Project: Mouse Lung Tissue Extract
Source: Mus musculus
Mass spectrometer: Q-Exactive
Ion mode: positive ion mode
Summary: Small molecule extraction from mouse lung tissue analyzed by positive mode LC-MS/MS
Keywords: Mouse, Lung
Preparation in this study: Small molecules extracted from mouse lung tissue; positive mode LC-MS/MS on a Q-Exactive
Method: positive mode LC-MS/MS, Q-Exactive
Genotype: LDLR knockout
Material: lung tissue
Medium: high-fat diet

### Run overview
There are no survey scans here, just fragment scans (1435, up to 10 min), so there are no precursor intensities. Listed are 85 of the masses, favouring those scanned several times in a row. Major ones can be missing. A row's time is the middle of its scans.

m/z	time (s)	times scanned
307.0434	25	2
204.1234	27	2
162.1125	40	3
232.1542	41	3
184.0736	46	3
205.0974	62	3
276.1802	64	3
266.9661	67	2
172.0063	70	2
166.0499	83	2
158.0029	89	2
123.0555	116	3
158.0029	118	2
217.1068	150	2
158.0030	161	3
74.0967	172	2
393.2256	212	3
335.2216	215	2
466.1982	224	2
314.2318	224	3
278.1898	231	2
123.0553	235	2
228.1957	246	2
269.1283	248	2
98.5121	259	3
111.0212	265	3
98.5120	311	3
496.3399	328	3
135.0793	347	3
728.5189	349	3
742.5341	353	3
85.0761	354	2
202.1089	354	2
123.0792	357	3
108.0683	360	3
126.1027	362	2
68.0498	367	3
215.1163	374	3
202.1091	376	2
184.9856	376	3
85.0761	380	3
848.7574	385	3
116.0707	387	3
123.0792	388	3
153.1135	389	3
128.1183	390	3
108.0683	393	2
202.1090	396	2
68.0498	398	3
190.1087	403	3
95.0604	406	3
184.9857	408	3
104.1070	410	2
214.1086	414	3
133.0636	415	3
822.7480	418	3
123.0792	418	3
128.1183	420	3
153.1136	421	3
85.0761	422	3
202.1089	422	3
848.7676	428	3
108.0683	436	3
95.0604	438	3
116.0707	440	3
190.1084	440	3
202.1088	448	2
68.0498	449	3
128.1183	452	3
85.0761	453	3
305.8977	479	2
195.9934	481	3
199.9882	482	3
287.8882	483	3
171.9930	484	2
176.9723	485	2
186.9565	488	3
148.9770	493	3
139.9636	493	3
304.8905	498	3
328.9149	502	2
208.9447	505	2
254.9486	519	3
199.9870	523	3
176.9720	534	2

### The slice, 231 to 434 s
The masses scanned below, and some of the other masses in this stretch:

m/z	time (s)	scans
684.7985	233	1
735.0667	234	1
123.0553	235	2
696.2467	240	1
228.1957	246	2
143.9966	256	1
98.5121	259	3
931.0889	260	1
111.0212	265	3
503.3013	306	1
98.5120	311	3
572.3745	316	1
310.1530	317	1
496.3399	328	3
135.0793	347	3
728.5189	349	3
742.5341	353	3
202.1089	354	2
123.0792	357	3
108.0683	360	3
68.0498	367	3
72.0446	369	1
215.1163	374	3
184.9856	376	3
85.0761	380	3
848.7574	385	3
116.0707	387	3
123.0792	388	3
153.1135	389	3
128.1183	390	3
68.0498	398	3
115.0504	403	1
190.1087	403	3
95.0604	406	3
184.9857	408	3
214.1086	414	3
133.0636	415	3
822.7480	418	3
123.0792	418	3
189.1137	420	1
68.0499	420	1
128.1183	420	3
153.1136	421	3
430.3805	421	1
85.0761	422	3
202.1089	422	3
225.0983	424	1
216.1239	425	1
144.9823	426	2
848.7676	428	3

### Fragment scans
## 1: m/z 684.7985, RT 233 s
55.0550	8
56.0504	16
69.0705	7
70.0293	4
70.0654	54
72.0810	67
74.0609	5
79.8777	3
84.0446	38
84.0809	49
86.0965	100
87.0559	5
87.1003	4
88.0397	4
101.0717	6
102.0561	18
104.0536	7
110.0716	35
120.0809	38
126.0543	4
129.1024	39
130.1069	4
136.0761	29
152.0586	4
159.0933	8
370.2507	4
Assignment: By mass alone: 120.0809 C8H10N+, 102.0561 C4H8NO2+, 101.0717 C4H9N2O+, 87.0559 C3H7N2O+, 86.0965 C5H12N+, 84.0809 C5H10N+, 84.0446 C4H6NO+, 74.0609 C3H8NO+, 72.0810 C4H10N+, 70.0654 C4H8N+, 69.0705 C5H9+, 56.0504 C3H6N+, 55.0550 C4H7+. Commonly read as 120.0809 (phenylalanine immonium), 86.0965 (leucine or isoleucine immonium), 84.0809 (lysine or pipecolate immonium), though other structures fit. No confident formula. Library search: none.

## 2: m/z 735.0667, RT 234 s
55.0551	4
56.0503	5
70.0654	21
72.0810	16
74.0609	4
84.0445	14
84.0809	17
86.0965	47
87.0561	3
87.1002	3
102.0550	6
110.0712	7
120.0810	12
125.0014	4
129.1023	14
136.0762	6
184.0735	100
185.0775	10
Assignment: By mass alone: 120.0810 C8H10N+, 102.0550 C4H8NO2+, 86.0965 C5H12N+, 84.0809 C5H10N+, 84.0445 C4H6NO+, 72.0810 C4H10N+, 70.0654 C4H8N+. Commonly read as 84.0809 (lysine or pipecolate immonium), 70.0654 (proline immonium), though other structures fit. No confident formula. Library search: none.

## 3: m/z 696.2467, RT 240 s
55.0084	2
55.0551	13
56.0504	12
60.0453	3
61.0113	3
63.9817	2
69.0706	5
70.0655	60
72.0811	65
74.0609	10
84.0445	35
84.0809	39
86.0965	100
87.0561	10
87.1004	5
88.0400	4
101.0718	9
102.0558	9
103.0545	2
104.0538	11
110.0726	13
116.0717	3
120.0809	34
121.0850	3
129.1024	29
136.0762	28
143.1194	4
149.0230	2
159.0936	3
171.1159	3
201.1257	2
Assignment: By mass alone: 120.0809 C8H10N+, 102.0558 C4H8NO2+, 101.0718 C4H9N2O+, 87.0561 C3H7N2O+, 86.0965 C5H12N+, 84.0809 C5H10N+, 84.0445 C4H6NO+, 74.0609 C3H8NO+, 72.0811 C4H10N+, 70.0655 C4H8N+, 56.0504 C3H6N+, 55.0551 C4H7+. Commonly read as 120.0809 (phenylalanine immonium), 86.0965 (leucine or isoleucine immonium), 84.0809 (lysine or pipecolate immonium), though other structures fit. No confident formula. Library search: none.

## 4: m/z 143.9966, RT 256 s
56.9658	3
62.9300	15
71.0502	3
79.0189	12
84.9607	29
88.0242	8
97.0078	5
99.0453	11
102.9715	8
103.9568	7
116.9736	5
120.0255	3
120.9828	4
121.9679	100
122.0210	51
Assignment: By mass alone: 79.0189 C5H3O+. No confident formula. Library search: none.

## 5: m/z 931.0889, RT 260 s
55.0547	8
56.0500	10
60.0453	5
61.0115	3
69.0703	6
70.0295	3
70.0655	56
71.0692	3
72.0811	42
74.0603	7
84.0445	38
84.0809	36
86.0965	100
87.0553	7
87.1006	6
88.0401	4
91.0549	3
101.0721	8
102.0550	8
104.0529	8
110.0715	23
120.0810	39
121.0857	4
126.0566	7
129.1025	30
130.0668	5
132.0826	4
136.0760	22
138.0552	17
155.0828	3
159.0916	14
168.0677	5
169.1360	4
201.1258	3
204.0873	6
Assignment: By mass alone: 159.0916 C10H11N2+, 120.0810 C8H10N+, 102.0550 C4H8NO2+, 101.0721 C4H9N2O+, 87.0553 C3H7N2O+, 86.0965 C5H12N+, 84.0809 C5H10N+, 84.0445 C4H6NO+, 74.0603 C3H8NO+, 72.0811 C4H10N+, 70.0655 C4H8N+, 69.0703 C5H9+, 56.0500 C3H6N+, 55.0547 C4H7+. Commonly read as 120.0810 (phenylalanine immonium), 86.0965 (leucine or isoleucine immonium), 84.0809 (lysine or pipecolate immonium), though other structures fit. No confident formula. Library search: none.

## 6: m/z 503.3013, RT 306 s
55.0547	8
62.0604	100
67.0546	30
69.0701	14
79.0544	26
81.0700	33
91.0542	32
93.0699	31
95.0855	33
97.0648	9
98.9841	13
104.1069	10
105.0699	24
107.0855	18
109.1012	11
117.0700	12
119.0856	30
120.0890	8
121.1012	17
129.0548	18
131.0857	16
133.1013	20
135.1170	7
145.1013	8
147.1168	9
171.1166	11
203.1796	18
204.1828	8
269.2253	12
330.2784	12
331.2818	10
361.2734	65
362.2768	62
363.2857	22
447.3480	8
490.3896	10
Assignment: By mass alone: 171.1166 C13H15+, 147.1168 C11H15+, 145.1013 C11H13+, 135.1170 C10H15+, 133.1013 C10H13+, 131.0857 C10H11+, 121.1012 C9H13+, 119.0856 C9H11+, 117.0700 C9H9+, 109.1012 C8H13+, 107.0855 C8H11+, 105.0699 C8H9+, 104.1069 C5H14NO+, 95.0855 C7H11+, 93.0699 C7H9+, 91.0542 C7H7+, 81.0700 C6H9+, 79.0544 C6H7+, 69.0701 C5H9+, 67.0546 C5H7+, 62.0604 C2H8NO+, 55.0547 C4H7+. Commonly read as 91.0542 (benzyl or tropylium), though other structures fit. No confident formula. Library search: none.

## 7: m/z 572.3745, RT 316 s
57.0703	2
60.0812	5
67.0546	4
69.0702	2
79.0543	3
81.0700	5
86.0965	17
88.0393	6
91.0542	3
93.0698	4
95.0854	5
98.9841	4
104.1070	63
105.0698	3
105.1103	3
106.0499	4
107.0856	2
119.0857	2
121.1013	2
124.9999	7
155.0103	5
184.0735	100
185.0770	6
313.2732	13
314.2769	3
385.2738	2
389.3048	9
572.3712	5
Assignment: Likely the lipid LPC 22:4 (C30H54NO7P, [M+H]+). (p = 0.80).
Peak formulas, by exact mass:
- 60.0812 C3H10N+
- 67.0546 C5H7+
- 81.0700 C6H9+
- 86.0965 C5H12N+
- 88.0393 C3H6NO2+
- 95.0854 C7H11+
- 98.9841 H4O4P+
- 104.1070 C5H14NO+
- 124.9999 C2H6O4P+
- 155.0103 C3H8O5P+
- 184.0735 C5H15NO4P+
- 313.2732 C19H37O3+
- 389.3048 C25H41O3+
- 572.3712 C30H55NO7P+ precursor

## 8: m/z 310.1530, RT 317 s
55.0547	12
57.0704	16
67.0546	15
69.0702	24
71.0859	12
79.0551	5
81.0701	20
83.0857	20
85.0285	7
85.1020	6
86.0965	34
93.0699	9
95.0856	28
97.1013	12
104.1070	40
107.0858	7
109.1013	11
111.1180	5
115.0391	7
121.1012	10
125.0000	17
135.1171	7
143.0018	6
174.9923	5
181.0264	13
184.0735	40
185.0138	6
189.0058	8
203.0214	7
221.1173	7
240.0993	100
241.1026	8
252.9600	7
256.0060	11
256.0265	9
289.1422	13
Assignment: By mass alone: 135.1171 C10H15+, 121.1012 C9H13+, 115.0391 C5H7O3+, 111.1180 C8H15+, 109.1013 C8H13+, 107.0858 C8H11+, 104.1070 C5H14NO+, 97.1013 C7H13+, 95.0856 C7H11+, 93.0699 C7H9+, 86.0965 C5H12N+, 85.1020 C6H13+, 85.0285 C4H5O2+, 83.0857 C6H11+, 81.0701 C6H9+, 79.0551 C6H7+, 71.0859 C5H11+, 69.0702 C5H9+, 67.0546 C5H7+, 57.0704 C4H9+, 55.0547 C4H7+. Commonly read as 104.1070 (choline), though other structures fit. No confident formula. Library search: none.

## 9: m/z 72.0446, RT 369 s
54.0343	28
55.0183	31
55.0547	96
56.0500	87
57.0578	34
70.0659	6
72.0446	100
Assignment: Composition C3H6NO+; not identified further. Possibly formed in the source.

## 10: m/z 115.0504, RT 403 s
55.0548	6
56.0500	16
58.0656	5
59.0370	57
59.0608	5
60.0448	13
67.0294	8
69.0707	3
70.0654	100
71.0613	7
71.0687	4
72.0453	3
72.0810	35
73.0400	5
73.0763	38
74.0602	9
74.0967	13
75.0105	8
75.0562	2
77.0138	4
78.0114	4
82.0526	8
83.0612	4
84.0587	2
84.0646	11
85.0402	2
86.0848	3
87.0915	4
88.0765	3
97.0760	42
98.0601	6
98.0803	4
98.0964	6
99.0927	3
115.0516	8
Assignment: Best ion formula, uncertain: C4H7N2O2+. The call may need more than this one scan. Much of the strong signal is not assigned to this ion.

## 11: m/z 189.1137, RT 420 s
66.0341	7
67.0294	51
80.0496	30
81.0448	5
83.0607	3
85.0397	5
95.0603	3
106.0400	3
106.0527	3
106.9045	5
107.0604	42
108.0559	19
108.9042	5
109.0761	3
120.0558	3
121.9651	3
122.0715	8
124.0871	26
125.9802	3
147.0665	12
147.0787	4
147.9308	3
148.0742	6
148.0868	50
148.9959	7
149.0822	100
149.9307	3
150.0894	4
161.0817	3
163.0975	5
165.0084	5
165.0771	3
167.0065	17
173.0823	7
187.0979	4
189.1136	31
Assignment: Best ion formula, uncertain: C10H13N4+. (p = 0.69).
Peak formulas, by exact mass:
- 66.0341 C4H4N+
- 67.0294 C3H3N2+
- 80.0496 C5H6N+
- 81.0448 C4H5N2+
- 107.0604 C6H7N2+ (loss of C4H6N2)
- 108.0559 C5H6N3+ (loss of C5H7N)
- 122.0715 C6H8N3+ (loss of C4H5N)
- 124.0871 C6H10N3+ (loss of C4H3N)
- 147.0665 C7H7N4+ (loss of C3H6)
- 148.0868 C8H10N3+ (loss of C2H3N)
- 149.0822 C7H9N4+ (loss of C3H4)
- 163.0975 C8H11N4+ (loss of C2H2)
- 173.0823 C9H9N4+ (loss of CH4)
- 189.1136 C10H13N4+ precursor

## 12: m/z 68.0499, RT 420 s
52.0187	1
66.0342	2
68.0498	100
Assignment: Likely formula C4H5N ([M+H]+, ion C4H6N+).

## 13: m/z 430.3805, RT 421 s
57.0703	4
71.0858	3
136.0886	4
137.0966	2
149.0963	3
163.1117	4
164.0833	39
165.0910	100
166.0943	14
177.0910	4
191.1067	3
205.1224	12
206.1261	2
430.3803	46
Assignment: No confident formula. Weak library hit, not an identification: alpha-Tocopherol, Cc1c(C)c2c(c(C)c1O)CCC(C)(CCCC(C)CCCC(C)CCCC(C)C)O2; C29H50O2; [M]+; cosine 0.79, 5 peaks.

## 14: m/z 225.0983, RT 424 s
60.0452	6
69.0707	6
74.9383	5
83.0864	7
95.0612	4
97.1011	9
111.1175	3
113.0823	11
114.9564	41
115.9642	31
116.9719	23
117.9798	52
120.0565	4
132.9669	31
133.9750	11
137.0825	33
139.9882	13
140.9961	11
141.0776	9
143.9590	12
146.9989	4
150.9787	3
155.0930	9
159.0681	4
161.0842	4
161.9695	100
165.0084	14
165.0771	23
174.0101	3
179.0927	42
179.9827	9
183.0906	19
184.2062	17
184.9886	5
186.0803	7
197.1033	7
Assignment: Best ion formula, uncertain: C9H13N4O3+. The call may need more than this one scan. Much of the strong signal is not assigned to this ion.

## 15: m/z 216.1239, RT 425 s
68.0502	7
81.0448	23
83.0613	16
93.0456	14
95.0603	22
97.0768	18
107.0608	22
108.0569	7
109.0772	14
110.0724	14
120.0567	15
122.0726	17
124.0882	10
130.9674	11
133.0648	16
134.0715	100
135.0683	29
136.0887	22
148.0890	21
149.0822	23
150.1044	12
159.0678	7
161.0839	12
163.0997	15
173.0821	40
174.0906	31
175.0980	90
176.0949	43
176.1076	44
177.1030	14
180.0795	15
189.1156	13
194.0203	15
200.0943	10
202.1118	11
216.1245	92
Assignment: Best ion formula, uncertain: C11H14N5+. The call may need more than this one scan. (p = 0.70).
Peak formulas, by exact mass:
- 68.0502 C4H6N+
- 81.0448 C4H5N2+
- 83.0613 C4H7N2+
- 93.0456 C5H5N2+
- 95.0603 C5H7N2+
- 97.0768 C5H9N2+
- 107.0608 C6H7N2+
- 108.0569 C5H6N3+
- 109.0772 C6H9N2+
- 110.0724 C5H8N3+
- 120.0567 C6H6N3+ (loss of C5H8N2)
- 124.0882 C6H10N3+ (loss of C5H4N2)
- 134.0715 C7H8N3+ (loss of C4H6N2)
- 149.0822 C7H9N4+ (loss of C4H5N)
- 159.0678 C8H7N4+ (loss of C3H7N)
- 173.0821 C9H9N4+ (loss of C2H5N)
- 174.0906 C9H10N4+•
- 175.0980 C9H11N4+ (loss of C2H3N)
- 200.0943 C10H10N5+ (loss of CH4)
- 216.1245 C11H14N5+ precursor

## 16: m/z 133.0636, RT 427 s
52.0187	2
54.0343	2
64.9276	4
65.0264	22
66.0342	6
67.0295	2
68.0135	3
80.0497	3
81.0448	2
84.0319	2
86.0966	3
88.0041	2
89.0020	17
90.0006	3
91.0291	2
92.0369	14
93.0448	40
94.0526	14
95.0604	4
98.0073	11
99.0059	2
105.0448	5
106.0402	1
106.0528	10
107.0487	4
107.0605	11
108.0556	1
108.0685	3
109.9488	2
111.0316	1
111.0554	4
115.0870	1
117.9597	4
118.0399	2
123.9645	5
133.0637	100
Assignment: Mass differences fit HCN to 106.0528. By mass alone: 105.0448 C6H5N2+, 93.0448 C5H5N2+, 91.0291 C5H3N2+, 86.0966 C5H12N+, 66.0342 C4H4N+. No confident formula. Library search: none.

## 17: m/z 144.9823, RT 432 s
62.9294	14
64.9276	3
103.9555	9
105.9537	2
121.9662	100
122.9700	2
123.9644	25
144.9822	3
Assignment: Likely inorganic or metal-containing ion. (p = 0.80)

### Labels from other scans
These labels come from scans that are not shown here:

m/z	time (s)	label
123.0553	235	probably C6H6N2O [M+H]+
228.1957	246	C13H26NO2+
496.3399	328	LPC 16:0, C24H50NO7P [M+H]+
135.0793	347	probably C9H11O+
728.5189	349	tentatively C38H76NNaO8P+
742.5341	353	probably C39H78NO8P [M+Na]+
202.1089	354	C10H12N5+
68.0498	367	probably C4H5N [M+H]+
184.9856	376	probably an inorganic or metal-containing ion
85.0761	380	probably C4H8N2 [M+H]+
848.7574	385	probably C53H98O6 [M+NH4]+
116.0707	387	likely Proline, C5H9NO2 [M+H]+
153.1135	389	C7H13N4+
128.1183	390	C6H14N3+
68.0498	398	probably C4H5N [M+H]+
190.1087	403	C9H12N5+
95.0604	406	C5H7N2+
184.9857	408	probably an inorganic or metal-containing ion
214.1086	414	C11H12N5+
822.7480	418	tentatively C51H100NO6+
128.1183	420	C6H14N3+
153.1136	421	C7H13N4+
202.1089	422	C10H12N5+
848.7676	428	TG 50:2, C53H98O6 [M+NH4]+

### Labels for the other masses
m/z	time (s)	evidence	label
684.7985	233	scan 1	unknown
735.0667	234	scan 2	unknown
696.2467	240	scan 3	unknown
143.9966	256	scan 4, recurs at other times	unknown (perhaps background, or a peak's tail)
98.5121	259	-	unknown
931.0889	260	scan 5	unknown
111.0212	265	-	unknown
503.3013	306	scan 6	unknown
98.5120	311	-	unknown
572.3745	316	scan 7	likely LPC 22:4, C30H54NO7P [M+H]+
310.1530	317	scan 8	unknown
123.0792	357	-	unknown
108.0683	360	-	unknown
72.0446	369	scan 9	probably C3H6NO+
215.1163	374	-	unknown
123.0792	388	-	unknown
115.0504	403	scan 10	tentatively C4H7N2O2+ (the spectrum may be mixed)
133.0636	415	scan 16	unknown
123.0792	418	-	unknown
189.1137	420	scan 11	tentatively C10H13N4+
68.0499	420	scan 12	probably C4H5N [M+H]+
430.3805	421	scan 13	unknown
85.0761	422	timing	probably [M+NH4]+ of the molecule that gives 68.0499 (C4H5N)
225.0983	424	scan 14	tentatively C9H13N4O3+ (the spectrum may be mixed)
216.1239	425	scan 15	tentatively C11H14N5+
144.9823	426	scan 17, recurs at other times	probably an inorganic or metal-containing ion (perhaps background, or a peak's tail)

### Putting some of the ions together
- At 420 s, 2 masses probably come from one molecule, C4H5N: 68.0499 [M+H]+ and 85.0761 [M+NH4]+.